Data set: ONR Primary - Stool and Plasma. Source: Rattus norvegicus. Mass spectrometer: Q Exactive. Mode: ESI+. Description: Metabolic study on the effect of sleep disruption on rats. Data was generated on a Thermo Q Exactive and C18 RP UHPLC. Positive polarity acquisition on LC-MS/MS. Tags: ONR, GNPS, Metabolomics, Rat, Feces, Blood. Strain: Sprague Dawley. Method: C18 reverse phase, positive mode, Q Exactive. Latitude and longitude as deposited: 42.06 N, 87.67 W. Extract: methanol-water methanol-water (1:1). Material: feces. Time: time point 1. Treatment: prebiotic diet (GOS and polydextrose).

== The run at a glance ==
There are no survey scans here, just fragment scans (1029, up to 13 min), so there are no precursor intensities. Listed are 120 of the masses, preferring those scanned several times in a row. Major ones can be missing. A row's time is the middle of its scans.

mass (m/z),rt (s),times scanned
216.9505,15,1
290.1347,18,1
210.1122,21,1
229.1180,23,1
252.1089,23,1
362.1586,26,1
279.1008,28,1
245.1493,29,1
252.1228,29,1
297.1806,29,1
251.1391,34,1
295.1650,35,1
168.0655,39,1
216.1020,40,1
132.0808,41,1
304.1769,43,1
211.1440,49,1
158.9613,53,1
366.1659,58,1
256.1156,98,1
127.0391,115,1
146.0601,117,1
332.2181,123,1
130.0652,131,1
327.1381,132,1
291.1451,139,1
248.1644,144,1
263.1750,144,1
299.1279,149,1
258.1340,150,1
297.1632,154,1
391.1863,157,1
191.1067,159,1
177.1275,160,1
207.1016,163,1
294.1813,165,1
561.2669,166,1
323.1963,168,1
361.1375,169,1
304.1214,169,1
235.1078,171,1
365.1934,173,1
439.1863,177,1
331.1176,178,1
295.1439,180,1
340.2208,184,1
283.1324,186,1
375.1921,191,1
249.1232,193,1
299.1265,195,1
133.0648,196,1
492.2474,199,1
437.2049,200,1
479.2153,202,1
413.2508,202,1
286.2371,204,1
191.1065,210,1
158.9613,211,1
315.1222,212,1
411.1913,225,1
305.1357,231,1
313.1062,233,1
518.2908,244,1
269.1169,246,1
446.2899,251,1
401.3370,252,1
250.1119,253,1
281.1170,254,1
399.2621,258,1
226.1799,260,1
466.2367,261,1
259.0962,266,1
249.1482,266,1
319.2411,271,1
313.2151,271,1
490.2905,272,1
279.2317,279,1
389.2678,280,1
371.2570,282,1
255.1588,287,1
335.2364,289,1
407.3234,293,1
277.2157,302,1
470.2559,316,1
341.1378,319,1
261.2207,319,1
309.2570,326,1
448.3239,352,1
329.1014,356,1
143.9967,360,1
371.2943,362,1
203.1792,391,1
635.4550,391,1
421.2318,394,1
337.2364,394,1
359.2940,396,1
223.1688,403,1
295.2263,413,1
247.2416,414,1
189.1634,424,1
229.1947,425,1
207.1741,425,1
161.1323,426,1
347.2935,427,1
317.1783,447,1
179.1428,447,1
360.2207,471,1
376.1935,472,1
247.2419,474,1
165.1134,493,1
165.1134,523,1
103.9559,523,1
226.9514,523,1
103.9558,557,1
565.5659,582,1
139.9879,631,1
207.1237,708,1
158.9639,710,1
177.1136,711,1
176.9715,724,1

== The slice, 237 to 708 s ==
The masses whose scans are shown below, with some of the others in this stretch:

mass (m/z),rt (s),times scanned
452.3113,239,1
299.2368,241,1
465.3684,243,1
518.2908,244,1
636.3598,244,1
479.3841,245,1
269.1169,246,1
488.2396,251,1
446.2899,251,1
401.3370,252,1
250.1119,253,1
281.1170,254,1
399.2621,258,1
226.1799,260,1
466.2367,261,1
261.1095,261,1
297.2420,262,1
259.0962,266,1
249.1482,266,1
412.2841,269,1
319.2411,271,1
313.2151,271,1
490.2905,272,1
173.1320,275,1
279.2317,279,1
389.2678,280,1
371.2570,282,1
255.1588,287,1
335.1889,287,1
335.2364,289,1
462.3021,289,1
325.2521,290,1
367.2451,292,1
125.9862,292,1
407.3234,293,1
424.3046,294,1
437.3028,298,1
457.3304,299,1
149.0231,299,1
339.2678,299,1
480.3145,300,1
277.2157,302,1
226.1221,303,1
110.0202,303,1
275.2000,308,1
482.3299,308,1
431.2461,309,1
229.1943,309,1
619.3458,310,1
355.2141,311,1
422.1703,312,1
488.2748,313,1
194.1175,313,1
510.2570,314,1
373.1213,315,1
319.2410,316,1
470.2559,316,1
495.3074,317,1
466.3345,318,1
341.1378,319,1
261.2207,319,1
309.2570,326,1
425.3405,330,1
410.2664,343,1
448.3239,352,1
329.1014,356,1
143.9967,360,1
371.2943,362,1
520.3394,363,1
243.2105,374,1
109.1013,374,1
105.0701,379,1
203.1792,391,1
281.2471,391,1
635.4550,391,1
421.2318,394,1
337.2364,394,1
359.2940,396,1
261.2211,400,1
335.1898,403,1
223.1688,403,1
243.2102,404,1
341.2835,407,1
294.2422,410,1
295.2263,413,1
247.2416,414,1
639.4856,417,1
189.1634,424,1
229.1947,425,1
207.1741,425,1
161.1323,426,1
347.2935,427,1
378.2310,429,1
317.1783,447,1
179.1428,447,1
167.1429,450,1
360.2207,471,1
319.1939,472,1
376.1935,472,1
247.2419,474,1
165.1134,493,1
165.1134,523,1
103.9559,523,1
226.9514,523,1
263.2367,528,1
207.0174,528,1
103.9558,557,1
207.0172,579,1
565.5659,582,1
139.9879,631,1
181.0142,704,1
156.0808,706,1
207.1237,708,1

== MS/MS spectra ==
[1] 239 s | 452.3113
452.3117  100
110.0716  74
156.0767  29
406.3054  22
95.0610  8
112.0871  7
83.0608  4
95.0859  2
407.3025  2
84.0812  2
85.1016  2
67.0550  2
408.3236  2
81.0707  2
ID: C24H42N3O5+; most likely C24H41N3O5 as [M+H]+. No structure assigned. Class: Carboxylic acids and derivatives.
Ranked candidates for C24H41N3O5 [M+H]+:
  O=C(O)CCCCCCCCCCCCCCCCC(=O)NC(Cc1cnc[nH]1)C(=O)O (in silico) (0.09)
  O=C(CCCCCCCC1OC1CCCCCCCCO)NC(Cc1cnc[nH]1)C(=O)O (in silico) (0.05)
  not listed (0.86)
Peak assignments:
  83.0608 C4H7N2+
  95.0610 C5H7N2+
  110.0716 C5H8N3+
  112.0871 C5H10N3+
  156.0767 C6H10N3O2+
  406.3054 C23H40N3O3+
  452.3117 C24H42N3O5+ precursor

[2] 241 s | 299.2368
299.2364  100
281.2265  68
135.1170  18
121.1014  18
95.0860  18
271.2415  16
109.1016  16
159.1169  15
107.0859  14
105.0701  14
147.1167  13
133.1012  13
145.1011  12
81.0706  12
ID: Composition C21H31O+; not identified further. Class: Steroids and steroid derivatives.
Peak assignments:
  81.0706 C6H9+
  95.0860 C7H11+
  105.0701 C8H9+
  107.0859 C8H11+
  109.1016 C8H13+
  121.1014 C9H13+
  133.1012 C10H13+
  135.1170 C10H15+
  145.1011 C11H13+
  147.1167 C11H15+
  159.1169 C12H15+
  271.2415 C20H31+
  281.2265 C21H29+
  299.2364 C21H31O+ precursor

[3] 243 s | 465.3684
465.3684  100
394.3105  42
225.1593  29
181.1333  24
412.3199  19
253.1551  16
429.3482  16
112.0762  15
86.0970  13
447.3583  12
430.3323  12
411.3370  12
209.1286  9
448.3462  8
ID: Likely 1,3-diaminopropane-CA, CC(CCC(=O)NCCCN)C1CCC2C3C(O)CC4CC(O)CCC4(C)C3CC(O)C12C or a close isomer (C27H48N2O4, [M+H]+). Class: Steroids and steroid derivatives.
Ranked candidates:
  1,3-diaminopropane-CA, CC(CCC(=O)NCCCN)C1CCC2C3C(O)CC4CC(O)CCC4(C)C3CC(O)C12C as [M+H]+ (0.32)
  CC(CCC(=O)NC1CC1)C1CCC2C3C(O)CC4CC(O)CCC4(C)C3CC(O)C12C as [M+NH4]+ (0.10)
  CC(CCC(=O)NCCCN)C1C(O)CC2C3C(O)CC4CC(O)CCC4(C)C3CCC21C as [M+H]+ (in silico) (0.07)
  not listed (0.51)
Peak assignments:
  86.0970 C5H12N+
  112.0762 C6H10NO+
  181.1333 C10H17N2O+
  209.1286 C11H17N2O2+
  225.1593 C12H21N2O2+
  253.1551 C13H21N2O3+
  394.3105 C27H40NO+
  411.3370 C27H43N2O+
  412.3199 C27H42NO2+
  429.3482 C27H45N2O2+
  430.3323 C27H44NO3+
  447.3583 C27H47N2O3+
  465.3684 C27H49N2O4+ precursor

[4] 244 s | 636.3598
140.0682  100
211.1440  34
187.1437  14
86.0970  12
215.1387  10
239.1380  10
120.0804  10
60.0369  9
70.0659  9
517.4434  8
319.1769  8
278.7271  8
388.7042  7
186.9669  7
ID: Low-mass fragments fit 120.0804 C8H10N+, 86.0970 C5H12N+, 70.0659 C4H8N+. No confident formula. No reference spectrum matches.

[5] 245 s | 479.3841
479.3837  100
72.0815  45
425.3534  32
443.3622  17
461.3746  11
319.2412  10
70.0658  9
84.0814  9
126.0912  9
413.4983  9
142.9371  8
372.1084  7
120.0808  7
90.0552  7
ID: Putrescine-CA, CC(CCC(=O)NCCCCN)C1CCC2C3C(O)CC4CC(O)CCC4(C)C3CC(O)C12C or a close isomer (C28H50N2O4, [M+H]+). Class: Steroids and steroid derivatives.
Ranked candidates for C28H50N2O4 [M+H]+:
  Putrescine-CA, CC(CCC(=O)NCCCCN)C1CCC2C3C(O)CC4CC(O)CCC4(C)C3CC(O)C12C (0.27)
  CC(CCC(=O)NCCCCN)C1CCC2C3C(O)C(O)C4CC(O)CCC4(C)C3CCC12C (in silico) (0.11)
  CC(CCC(=O)NCCN(C)C)C1CCC2C3C(O)CC4CC(O)CCC4(C)C3CC(O)C12C (0.03)
  CC(CCC(=O)NCCCCN)C1C(O)CC2C3C(O)CC4CC(O)CCC4(C)C3CCC21C (in silico) (0.03)
  not listed (0.56)
Peak assignments:
  70.0658 C4H8N+
  72.0815 C4H10N+
  84.0814 C5H10N+
  90.0552 C3H8NO2+
  120.0808 C8H10N+
  126.0912 C7H12NO+
  425.3534 C28H45N2O+
  443.3622 C28H47N2O2+
  461.3746 C28H49N2O3+
  479.3837 C28H51N2O4+ precursor

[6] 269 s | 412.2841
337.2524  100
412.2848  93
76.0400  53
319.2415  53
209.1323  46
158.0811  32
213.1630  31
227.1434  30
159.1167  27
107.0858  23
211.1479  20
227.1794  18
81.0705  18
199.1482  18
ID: C26H38NO3+; most likely C26H41NO5 as [M+H-2H2O]+. No structure assigned. Class: Steroids and steroid derivatives.
Peak assignments:
  76.0400 C2H6NO2+
  81.0705 C6H9+
  107.0858 C8H11+
  158.0811 C7H12NO3+
  159.1167 C12H15+
  199.1482 C15H19+
  209.1323 C16H17+
  211.1479 C16H19+
  227.1434 C16H19O+
  227.1794 C17H23+
  319.2415 C24H31+
  337.2524 C24H33O+
  412.2848 C26H38NO3+ precursor

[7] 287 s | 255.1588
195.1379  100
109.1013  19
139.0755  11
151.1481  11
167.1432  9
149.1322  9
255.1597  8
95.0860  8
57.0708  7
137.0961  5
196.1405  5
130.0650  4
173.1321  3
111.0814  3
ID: C14H23O4+; most likely C14H22O4 as [M+H]+. No structure assigned. This scan alone may not settle the call.
Peak assignments:
  57.0708 C4H9+
  95.0860 C7H11+
  109.1013 C8H13+
  137.0961 C9H13O+
  139.0755 C8H11O2+
  149.1322 C11H17+
  151.1481 C11H19+
  167.1432 C11H19O+
  195.1379 C12H19O2+
  255.1597 C14H23O4+ precursor

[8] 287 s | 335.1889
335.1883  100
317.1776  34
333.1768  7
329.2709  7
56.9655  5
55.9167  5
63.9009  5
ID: Best ion formula, uncertain: C19H28ClN2O+. This scan alone may not settle the call.
Peak assignments:
  317.1776 C19H26ClN2+
  335.1883 C19H28ClN2O+ precursor

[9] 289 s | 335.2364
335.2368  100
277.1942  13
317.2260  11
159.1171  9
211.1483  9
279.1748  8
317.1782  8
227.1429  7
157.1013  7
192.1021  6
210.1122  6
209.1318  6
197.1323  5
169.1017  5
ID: Best ion formula, uncertain: C24H31O+.
Peak assignments:
  157.1013 C12H13+
  159.1171 C12H15+
  169.1017 C13H13+
  197.1323 C15H17+
  211.1483 C16H19+
  227.1429 C16H19O+
  279.1748 C20H23O+
  317.2260 C24H29+
  335.2368 C24H31O+ precursor

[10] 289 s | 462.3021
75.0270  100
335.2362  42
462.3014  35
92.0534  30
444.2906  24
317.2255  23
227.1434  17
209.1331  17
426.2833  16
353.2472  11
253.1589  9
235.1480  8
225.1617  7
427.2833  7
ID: [M+H-H2O]+ of C27H45NO4S; best candidate, uncertain: CSCCNC(=O)CCC(C)C1CCC2C3C(=O)CC4CC(O)CCC4(C)C3CC(O)C12C.
Ranked candidates for C27H45NO4S [M+H-H2O]+:
  CSCCNC(=O)CCC(C)C1CCC2C3C(=O)CC4CC(O)CCC4(C)C3CC(O)C12C (0.57)
  not listed (0.43)
Peak assignments:
  75.0270 C3H7S+
  92.0534 C3H10NS+
  209.1331 C16H17+
  227.1434 C16H19O+
  235.1480 C18H19+
  253.1589 C18H21O+
  317.2255 C24H29+
  335.2362 C24H31O+
  353.2472 C24H33O2+
  426.2833 C27H40NOS+
  462.3014 C27H44NO3S+ precursor

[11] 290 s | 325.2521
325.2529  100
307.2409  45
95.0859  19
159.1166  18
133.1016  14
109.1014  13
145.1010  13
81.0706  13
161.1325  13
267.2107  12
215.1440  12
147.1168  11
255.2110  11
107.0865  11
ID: Composition C23H33O+; not identified further.
Peak assignments:
  81.0706 C6H9+
  95.0859 C7H11+
  107.0865 C8H11+
  109.1014 C8H13+
  133.1016 C10H13+
  145.1010 C11H13+
  147.1168 C11H15+
  159.1166 C12H15+
  161.1325 C12H17+
  215.1440 C15H19O+
  255.2110 C19H27+
  267.2107 C20H27+
  325.2529 C23H33O+ precursor

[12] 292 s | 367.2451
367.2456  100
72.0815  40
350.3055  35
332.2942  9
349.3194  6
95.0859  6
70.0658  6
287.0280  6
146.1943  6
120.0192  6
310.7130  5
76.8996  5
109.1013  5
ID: Low-mass fragments fit 109.1013 C8H13+, 95.0859 C7H11+, 72.0815 C4H10N+, 70.0658 C4H8N+. Possible markers: 70.0658 (proline immonium). No confident formula. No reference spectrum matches.

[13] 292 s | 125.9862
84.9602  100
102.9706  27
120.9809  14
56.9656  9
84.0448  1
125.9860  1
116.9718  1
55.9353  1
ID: Reads as calcium adduct ion (CaC3H4NO2+).

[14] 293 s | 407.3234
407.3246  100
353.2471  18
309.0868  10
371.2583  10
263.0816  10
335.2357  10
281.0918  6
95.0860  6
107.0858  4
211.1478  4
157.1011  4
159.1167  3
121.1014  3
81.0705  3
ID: Composition C22H44N2NaO3+; not identified further. Another ion of the same compound would help confirm this.

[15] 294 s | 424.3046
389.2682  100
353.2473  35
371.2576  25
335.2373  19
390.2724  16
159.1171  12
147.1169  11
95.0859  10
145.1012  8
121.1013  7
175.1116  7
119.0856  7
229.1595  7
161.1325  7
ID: Likely CC(CCC(=O)O)C1CCC2C3C(=O)C(O)C4CC(O)CCC4(C)C3CCC12C or a close isomer (C24H38O5, [M+NH4]+). Class: Steroids and steroid derivatives.
Ranked candidates for C24H38O5 [M+NH4]+:
  CC(CCC(=O)O)C1CCC2C3C(=O)C(O)C4CC(O)CCC4(C)C3CCC12C (0.14)
  not listed (0.86)
Peak assignments:
  95.0859 C7H11+
  119.0856 C9H11+
  121.1013 C9H13+
  145.1012 C11H13+
  147.1169 C11H15+
  159.1171 C12H15+
  161.1325 C12H17+
  175.1116 C12H15O+
  229.1595 C16H21O+
  335.2373 C24H31O+
  353.2473 C24H33O2+
  371.2576 C24H35O3+
  389.2682 C24H37O4+

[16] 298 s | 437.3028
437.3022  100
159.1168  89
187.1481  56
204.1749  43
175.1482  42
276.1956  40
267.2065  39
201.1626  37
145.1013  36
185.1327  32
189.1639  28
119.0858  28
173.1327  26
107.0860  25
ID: Best ion formula, uncertain: C27H42NaO3+. Another ion of the same compound would help confirm this.
Peak assignments:
  107.0860 C8H11+
  119.0858 C9H11+
  145.1013 C11H13+
  159.1168 C12H15+
  173.1327 C13H17+
  175.1482 C13H19+
  185.1327 C14H17+
  187.1481 C14H19+
  189.1639 C14H21+
  437.3022 C27H42NaO3+ precursor

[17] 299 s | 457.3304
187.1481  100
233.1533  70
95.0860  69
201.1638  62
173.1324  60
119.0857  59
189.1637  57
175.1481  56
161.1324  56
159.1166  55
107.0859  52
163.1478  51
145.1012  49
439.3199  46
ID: Level 3: related to the [M+H-H2O]+ ion of Asiatic Acid, CC1CCC2(C(=O)O)CCC3(C)C(=CCC4C5(C)CC(O)C(O)C(C)(CO)C5CCC43C)C2C1C, with -CH2 (-14.0157 Da). That gives C29H45O4+. The scaffold is a hypothesis.
Peak assignments:
  95.0860 C7H11+
  107.0859 C8H11+
  119.0857 C9H11+
  145.1012 C11H13+
  159.1166 C12H15+
  161.1324 C12H17+
  163.1478 C12H19+
  173.1324 C13H17+
  175.1481 C13H19+
  187.1481 C14H19+
  189.1637 C14H21+
  201.1638 C15H21+
  233.1533 C15H21O2+
  439.3199 C29H43O3+

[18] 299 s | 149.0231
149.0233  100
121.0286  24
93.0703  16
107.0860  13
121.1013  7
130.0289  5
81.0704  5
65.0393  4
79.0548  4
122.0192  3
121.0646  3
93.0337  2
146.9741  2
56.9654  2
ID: Composition C8H5O3+; not identified further.

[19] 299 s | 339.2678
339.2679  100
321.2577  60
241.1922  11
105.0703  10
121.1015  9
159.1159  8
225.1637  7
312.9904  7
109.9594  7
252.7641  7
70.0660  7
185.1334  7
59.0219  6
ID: Precursor loses H2O to 321.2577. Low-mass fragments fit 121.1015 C9H13+, 105.0703 C8H9+, 70.0660 C4H8N+. No confident formula. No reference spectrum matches.

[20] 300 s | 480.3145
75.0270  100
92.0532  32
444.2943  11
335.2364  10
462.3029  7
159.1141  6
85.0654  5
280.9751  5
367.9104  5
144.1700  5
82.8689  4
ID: Tentatively CSCCNC(=O)CCC(C)C1CCC2C3C(=O)CC4CC(O)CCC4(C)C3CC(O)C12C or a related isomer (C27H45NO4S, [M+H]+). Class: Steroids and steroid derivatives.
Ranked candidates for C27H45NO4S [M+H]+:
  CSCCNC(=O)CCC(C)C1CCC2C3C(=O)CC4CC(O)CCC4(C)C3CC(O)C12C (0.32)
  not listed (0.68)
Peak assignments:
  75.0270 C3H7S+
  85.0654 C5H9O+
  92.0532 C3H10NS+
  335.2364 C24H31O+
  444.2943 C27H42NO2S+
  462.3029 C27H44NO3S+

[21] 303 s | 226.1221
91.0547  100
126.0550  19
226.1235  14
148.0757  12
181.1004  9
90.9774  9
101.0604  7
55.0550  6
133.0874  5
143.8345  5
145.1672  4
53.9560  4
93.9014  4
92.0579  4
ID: Best ion formula, uncertain: C15H16NO+. This spectrum alone may not be enough to confirm it.
Ranked candidates for C15H15NO [M+H]+:
  N,N-dibenzylformamide, O=CN(Cc1ccccc1)Cc1ccccc1 (0.25)
  N-Benzyl-2-phenylacetamide, O=C(Cc1ccccc1)NCc1ccccc1 (0.09)
  not listed (0.66)
Peak assignments:
  55.0550 C4H7+
  91.0547 C7H7+
  148.0757 C9H10NO+
  226.1235 C15H16NO+ precursor

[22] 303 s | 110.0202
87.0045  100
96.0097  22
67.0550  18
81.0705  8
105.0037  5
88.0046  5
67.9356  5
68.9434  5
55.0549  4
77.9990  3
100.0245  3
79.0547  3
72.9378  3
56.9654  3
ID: Likely inorganic or metal-containing ion. This scan alone may not settle the call.

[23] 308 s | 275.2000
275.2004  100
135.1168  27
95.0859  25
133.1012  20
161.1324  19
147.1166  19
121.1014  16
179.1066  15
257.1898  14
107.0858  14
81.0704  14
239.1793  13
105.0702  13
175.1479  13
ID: Precursor loses H2O to 257.1898, 2 H2O to 239.1793. Low-mass fragments fit 161.1324 C12H17+, 147.1166 C11H15+, 135.1168 C10H15+, 133.1012 C10H13+, 121.1014 C9H13+, 107.0858 C8H11+, 105.0702 C8H9+, 95.0859 C7H11+, 81.0704 C6H9+. No confident formula. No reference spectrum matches.

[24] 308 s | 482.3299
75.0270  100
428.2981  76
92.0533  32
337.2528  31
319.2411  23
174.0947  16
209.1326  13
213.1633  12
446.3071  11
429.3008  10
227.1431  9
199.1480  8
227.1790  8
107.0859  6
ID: Tentatively CSCCNC(=O)CCC(C)C1CCC2C3C(O)CC4CC(O)CCC4(C)C3CC(O)C12C or a related isomer (C27H47NO4S, [M+H]+). Class: Steroids and steroid derivatives.
Ranked candidates for C27H47NO4S [M+H]+:
  CSCCNC(=O)CCC(C)C1CCC2C3C(O)CC4CC(O)CCC4(C)C3CC(O)C12C (0.26)
  CSCCNC(=O)CCC(C)C1CCC2C3C(O)C(O)C4CC(O)CCC4(C)C3CCC12C (0.14)
  CSCCNC(=O)CCC(C)C1C(O)CC2C3C(O)CC4CC(O)CCC4(C)C3CCC21C (in silico) (0.03)
  not listed (0.57)
Peak assignments:
  75.0270 C3H7S+
  92.0533 C3H10NS+
  107.0859 C8H11+
  174.0947 C8H16NOS+
  199.1480 C15H19+
  209.1326 C16H17+
  213.1633 C16H21+
  227.1431 C16H19O+
  227.1790 C17H23+
  337.2528 C24H33O+
  428.2981 C27H42NOS+

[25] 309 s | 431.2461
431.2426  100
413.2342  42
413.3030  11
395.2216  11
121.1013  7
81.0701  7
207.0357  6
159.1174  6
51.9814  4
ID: Low-mass fragments fit 159.1174 C12H15+, 121.1013 C9H13+, 81.0701 C6H9+. No confident formula. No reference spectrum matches.

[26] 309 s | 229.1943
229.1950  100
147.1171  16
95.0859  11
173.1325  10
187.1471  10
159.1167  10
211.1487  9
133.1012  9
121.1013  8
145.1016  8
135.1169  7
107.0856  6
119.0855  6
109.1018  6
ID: Precursor loses C3H6 to 187.1471, C4H8 to 173.1325. Low-mass fragments fit 173.1325 C13H17+, 159.1167 C12H15+, 147.1171 C11H15+, 145.1016 C11H13+, 135.1169 C10H15+, 133.1012 C10H13+, 121.1013 C9H13+, 119.0855 C9H11+, 109.1018 C8H13+, 107.0856 C8H11+, 95.0859 C7H11+. No confident formula. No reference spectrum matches.

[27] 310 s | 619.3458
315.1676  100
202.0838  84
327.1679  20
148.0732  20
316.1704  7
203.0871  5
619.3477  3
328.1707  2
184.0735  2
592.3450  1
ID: Likely Stercobilinogen, CCC1C(=O)NC(Cc2[nH]c(Cc3[nH]c(CC4NC(=O)C(C)C4CC)c(C)c3CCC(=O)O)c(CCC(=O)O)c2C)C1C (C33H48N4O6, [M+Na]+).
Ranked candidates for C33H48N4O6 [M+Na]+:
  Stercobilinogen, CCC1C(=O)NC(Cc2[nH]c(Cc3[nH]c(CC4NC(=O)C(C)C4CC)c(C)c3CCC(=O)O)c(CCC(=O)O)c2C)C1C (0.77)
  not listed (0.23)
Peak assignments:
  148.0732 C7H11NNaO+
  202.0838 C10H13NNaO2+
  619.3477 C33H48N4NaO6+ precursor

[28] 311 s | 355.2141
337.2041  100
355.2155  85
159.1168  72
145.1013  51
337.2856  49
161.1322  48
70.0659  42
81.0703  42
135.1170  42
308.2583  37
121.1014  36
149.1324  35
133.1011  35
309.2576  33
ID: Precursor loses H2O to 337.2041. Low-mass fragments fit 161.1322 C12H17+, 159.1168 C12H15+, 149.1324 C11H17+, 145.1013 C11H13+, 135.1170 C10H15+, 133.1011 C10H13+, 121.1014 C9H13+, 81.0703 C6H9+, 70.0659 C4H8N+. Possible markers: 70.0659 (proline immonium). Ranked ion formulas (unconfirmed): C20H27N4O2+, score 0.46. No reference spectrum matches.

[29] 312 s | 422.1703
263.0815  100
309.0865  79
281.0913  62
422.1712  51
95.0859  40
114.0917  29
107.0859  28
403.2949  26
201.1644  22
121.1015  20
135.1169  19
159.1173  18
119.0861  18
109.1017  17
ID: C23H24N3O5+; most likely C23H23N3O5 as [M+H]+. No structure assigned.
Peak assignments:
  95.0859 C7H11+
  107.0859 C8H11+
  109.1017 C8H13+
  114.0917 C6H12NO+
  119.0861 C9H11+
  121.1015 C9H13+
  135.1169 C10H15+
  159.1173 C12H15+
  263.0815 C16H11N2O2+
  281.0913 C16H13N2O3+
  309.0865 C17H13N2O4+
  422.1712 C23H24N3O5+ precursor

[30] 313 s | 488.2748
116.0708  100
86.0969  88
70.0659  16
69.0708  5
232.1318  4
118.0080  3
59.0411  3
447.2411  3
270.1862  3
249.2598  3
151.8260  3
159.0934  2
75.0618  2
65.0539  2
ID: C26H38N3O6+; most likely C26H37N3O6 as [M+H]+. No structure assigned. Class: Carboxylic acids and derivatives.
Ranked candidates for C26H37N3O6 [M+H]+:
  CCC(C)C(NC(=O)C(=O)Cc1ccccc1)C(=O)NC(C(=O)N1CCCC1C(=O)O)C(C)CC (in silico) (0.09)
  CCC(C)C(NC(=O)C(CC(C)C)NC(=O)C(=O)Cc1ccccc1)C(=O)N1CCCC1C(=O)O (in silico) (0.03)
  not listed (0.88)
Peak assignments:
  69.0708 C5H9+
  70.0659 C4H8N+
  86.0969 C5H12N+
  116.0708 C5H10NO2+

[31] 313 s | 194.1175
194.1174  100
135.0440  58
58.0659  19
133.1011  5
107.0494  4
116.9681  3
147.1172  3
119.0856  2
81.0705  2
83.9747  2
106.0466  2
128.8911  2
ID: [M]+ of C11H16NO2; best candidate, uncertain: (4-carboxyphenyl)methyl-trimethylazanium, C[N+](C)(C)Cc1ccc(C(=O)O)cc1.
Ranked candidates for C11H16NO2 [M]+:
  (4-carboxyphenyl)methyl-trimethylazanium, C[N+](C)(C)Cc1ccc(C(=O)O)cc1 (0.56)
  (3-carboxyphenyl)methyl-trimethylazanium, C[N+](C)(C)Cc1cccc(C(=O)O)c1 (0.06)
  not listed (0.38)
Peak assignments:
  58.0659 C3H8N+
  107.0494 C7H7O+
  133.1011 C10H13+
  135.0440 C8H7O2+
  194.1174 C11H16NO2+ precursor

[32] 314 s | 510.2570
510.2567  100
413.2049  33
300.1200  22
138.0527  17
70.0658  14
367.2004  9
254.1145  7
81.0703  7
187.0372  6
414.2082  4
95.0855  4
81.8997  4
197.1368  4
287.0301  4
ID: Elutes with scan 30, and together they fit one molecule, C26H37N3O6, as [M+H]+ there and [M+Na]+ here. The ion is then C26H37N3NaO6+.
Peak assignments:
  70.0658 C4H8N+
  81.0703 C6H9+
  95.0855 C7H11+
  138.0527 C5H9NNaO2+
  187.0372 C9H8NaO3+
  287.0301 C13H7N2O6+
  367.2004 C20H28N2NaO3+
  413.2049 C21H30N2NaO5+
  510.2567 C26H37N3NaO6+ precursor

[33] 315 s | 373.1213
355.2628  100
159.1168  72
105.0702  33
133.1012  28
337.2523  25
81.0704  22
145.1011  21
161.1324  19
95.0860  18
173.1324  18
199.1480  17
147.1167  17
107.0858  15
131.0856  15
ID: Low-mass fragments fit 173.1324 C13H17+, 161.1324 C12H17+, 159.1168 C12H15+, 147.1167 C11H15+, 145.1011 C11H13+, 133.1012 C10H13+, 131.0856 C10H11+, 107.0858 C8H11+, 105.0702 C8H9+, 95.0860 C7H11+, 81.0704 C6H9+. No confident formula. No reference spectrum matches.

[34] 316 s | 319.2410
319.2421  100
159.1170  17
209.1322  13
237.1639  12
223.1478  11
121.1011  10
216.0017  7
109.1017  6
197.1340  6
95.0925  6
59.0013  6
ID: Best ion formula, uncertain: C24H31+. This scan alone may not settle the call.
Peak assignments:
  109.1017 C8H13+
  121.1011 C9H13+
  159.1170 C12H15+
  209.1322 C16H17+
  223.1478 C17H19+
  237.1639 C18H21+
  319.2421 C24H31+ precursor

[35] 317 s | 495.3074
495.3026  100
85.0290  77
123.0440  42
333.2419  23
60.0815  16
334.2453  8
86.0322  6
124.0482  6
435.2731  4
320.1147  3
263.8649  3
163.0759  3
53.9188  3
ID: Low-mass fragments fit 85.0290 C4H5O2+, 60.0815 C3H10N+. Possible markers: 85.0290 (the acylcarnitine marker). No confident formula. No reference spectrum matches.

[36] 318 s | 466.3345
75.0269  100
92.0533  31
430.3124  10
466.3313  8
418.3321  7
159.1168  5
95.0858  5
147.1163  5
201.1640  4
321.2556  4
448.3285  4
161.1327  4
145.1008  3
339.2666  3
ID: Tentatively CSCCNC(=O)CCC(C)C1CCC2C3CCC4CC(O)CCC4(C)C3CC(O)C12C or a related isomer (C27H47NO3S, [M+H]+). Class: Steroids and steroid derivatives.
Ranked candidates for C27H47NO3S [M+H]+:
  CSCCNC(=O)CCC(C)C1CCC2C3CCC4CC(O)CCC4(C)C3CC(O)C12C (0.31)
  CSCCNC(=O)CCC(C)C1CCC2C3C(O)CC4CC(O)CCC4(C)C3CCC12C (0.19)
  not listed (0.50)
Peak assignments:
  75.0269 C3H7S+
  92.0533 C3H10NS+
  95.0858 C7H11+
  147.1163 C11H15+
  159.1168 C12H15+
  201.1640 C15H21+
  418.3321 C26H44NO3+
  466.3313 C27H48NO3S+ precursor

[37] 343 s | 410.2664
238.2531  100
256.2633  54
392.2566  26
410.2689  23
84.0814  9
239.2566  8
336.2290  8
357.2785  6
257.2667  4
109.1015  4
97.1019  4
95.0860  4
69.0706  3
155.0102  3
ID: Lipid LPE O-14:1 (C19H40NO6P, [M+H]+); chains and positions are not fixed.
Peak assignments:
  84.0814 C5H10N+
  238.2531 C16H32N+
  256.2633 C16H34NO+
  336.2290 C16H35NO4P+
  392.2566 C19H39NO5P+
  410.2689 C19H41NO6P+ precursor

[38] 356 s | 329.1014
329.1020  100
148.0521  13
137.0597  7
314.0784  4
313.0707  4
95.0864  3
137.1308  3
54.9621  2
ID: C18H17O6+; most likely C18H16O6 as [M+H]+. No structure assigned.
Peak assignments:
  95.0864 C7H11+
  137.0597 C8H9O2+
  148.0521 C9H8O2+•
  313.0707 C17H13O6+
  314.0784 C17H14O6+•
  329.1020 C18H17O6+ precursor

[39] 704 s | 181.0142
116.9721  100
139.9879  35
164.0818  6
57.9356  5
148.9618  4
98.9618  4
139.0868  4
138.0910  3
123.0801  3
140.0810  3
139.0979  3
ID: Likely inorganic or metal-containing ion.

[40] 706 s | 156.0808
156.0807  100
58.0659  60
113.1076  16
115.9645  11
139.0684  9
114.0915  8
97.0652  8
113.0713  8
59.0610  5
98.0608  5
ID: Ranked ion formulas (unconfirmed): C11H10N+, score 0.49. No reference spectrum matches.

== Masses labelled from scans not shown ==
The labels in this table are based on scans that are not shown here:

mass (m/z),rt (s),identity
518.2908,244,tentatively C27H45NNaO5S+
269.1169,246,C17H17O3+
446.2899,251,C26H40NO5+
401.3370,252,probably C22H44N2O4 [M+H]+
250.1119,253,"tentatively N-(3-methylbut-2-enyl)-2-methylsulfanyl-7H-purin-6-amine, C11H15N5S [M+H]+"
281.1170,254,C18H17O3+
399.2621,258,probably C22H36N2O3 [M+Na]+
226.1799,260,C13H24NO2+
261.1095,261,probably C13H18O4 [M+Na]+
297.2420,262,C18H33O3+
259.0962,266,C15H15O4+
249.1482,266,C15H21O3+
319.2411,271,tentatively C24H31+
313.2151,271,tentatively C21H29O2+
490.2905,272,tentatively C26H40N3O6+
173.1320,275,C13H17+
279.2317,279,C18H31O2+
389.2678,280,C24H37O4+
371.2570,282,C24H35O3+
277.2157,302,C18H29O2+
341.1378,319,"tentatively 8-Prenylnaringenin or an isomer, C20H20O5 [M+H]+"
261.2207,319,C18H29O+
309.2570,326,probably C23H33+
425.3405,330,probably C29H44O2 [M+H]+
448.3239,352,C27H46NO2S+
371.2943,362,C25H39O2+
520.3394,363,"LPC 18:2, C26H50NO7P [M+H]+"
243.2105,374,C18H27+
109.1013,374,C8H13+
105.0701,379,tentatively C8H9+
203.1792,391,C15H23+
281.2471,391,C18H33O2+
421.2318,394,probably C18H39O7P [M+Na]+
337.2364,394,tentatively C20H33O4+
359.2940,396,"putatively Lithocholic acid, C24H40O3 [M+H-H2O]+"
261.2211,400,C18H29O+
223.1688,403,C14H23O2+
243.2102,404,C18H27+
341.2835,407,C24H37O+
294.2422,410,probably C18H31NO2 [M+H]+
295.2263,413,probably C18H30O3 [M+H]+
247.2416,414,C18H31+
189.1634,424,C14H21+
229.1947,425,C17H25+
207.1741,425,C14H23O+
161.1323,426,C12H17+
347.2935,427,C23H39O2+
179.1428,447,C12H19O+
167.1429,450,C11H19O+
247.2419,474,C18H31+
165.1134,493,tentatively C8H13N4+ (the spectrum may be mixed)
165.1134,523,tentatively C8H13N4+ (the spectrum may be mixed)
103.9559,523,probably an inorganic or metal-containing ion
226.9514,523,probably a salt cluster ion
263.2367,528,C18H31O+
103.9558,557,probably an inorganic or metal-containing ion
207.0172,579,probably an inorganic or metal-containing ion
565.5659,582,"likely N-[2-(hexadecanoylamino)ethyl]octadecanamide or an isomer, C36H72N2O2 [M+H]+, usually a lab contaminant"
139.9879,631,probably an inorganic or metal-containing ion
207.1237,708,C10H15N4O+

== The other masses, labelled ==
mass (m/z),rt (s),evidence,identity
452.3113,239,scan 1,probably C24H41N3O5 [M+H]+
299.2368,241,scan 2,C21H31O+
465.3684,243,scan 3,"likely 1,3-diaminopropane-CA or an isomer, C27H48N2O4 [M+H]+"
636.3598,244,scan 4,unknown
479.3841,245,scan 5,"Putrescine-CA or an isomer, C28H50N2O4 [M+H]+"
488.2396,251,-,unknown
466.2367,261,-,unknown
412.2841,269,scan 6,probably C26H41NO5 [M+H-2H2O]+
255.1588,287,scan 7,probably C14H22O4 [M+H]+
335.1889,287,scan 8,tentatively C19H28ClN2O+
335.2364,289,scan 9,tentatively C24H31O+
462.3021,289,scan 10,"tentatively CSCCNC(=O)CCC(C)C1CCC2C3C(=O)CC4CC(O)CCC4(C)C3CC(O)C12C, C27H45NO4S [M+H-H2O]+"
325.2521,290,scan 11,C23H33O+
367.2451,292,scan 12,unknown
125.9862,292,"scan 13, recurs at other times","probably a calcium adduct ion (perhaps background, or a peak's tail)"
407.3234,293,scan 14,probably C22H44N2NaO3+
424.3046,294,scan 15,"likely CC(CCC(=O)O)C1CCC2C3C(=O)C(O)C4CC(O)CCC4(C)C3CCC12C or an isomer, C24H38O5 [M+NH4]+"
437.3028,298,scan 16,tentatively C27H42NaO3+
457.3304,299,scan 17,C29H45O4+
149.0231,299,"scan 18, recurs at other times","probably C8H5O3+ (perhaps background, or a peak's tail)"
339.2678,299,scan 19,unknown
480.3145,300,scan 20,"tentatively CSCCNC(=O)CCC(C)C1CCC2C3C(=O)CC4CC(O)CCC4(C)C3CC(O)C12C or an isomer, C27H45NO4S [M+H]+"
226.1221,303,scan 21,tentatively C15H16NO+
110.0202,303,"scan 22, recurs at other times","probably an inorganic or metal-containing ion (perhaps background, or a peak's tail)"
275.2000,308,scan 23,unknown
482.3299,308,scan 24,"tentatively CSCCNC(=O)CCC(C)C1CCC2C3C(O)CC4CC(O)CCC4(C)C3CC(O)C12C or an isomer, C27H47NO4S [M+H]+"
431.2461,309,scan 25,unknown
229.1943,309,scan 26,unknown
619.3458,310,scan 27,"likely Stercobilinogen, C33H48N4O6 [M+Na]+"
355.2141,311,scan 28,unknown
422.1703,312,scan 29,probably C23H23N3O5 [M+H]+
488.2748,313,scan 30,probably C26H37N3O6 [M+H]+
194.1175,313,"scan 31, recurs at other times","tentatively (4-carboxyphenyl)methyl-trimethylazanium, C11H16NO2 [M]+, usually a lab contaminant (perhaps background, or a peak's tail)"
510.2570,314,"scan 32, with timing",probably [M+Na]+ of the molecule that gives 488.2748 (C26H37N3O6)
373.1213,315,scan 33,unknown
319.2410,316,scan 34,tentatively C24H31+
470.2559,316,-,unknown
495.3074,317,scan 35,unknown
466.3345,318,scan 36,"tentatively CSCCNC(=O)CCC(C)C1CCC2C3CCC4CC(O)CCC4(C)C3CC(O)C12C or an isomer, C27H47NO3S [M+H]+"
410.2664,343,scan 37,"LPE O-14:1, C19H40NO6P [M+H]+"
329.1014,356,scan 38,probably C18H16O6 [M+H]+
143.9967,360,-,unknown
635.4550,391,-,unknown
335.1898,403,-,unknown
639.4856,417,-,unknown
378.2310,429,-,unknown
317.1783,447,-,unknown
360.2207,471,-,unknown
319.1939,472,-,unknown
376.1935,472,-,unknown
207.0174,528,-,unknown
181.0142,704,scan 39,probably an inorganic or metal-containing ion
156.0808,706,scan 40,unknown

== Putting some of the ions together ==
- At 313 s, 2 masses probably come from one molecule, C26H37N3O6: 488.2748 [M+H]+ and 510.2570 [M+Na]+.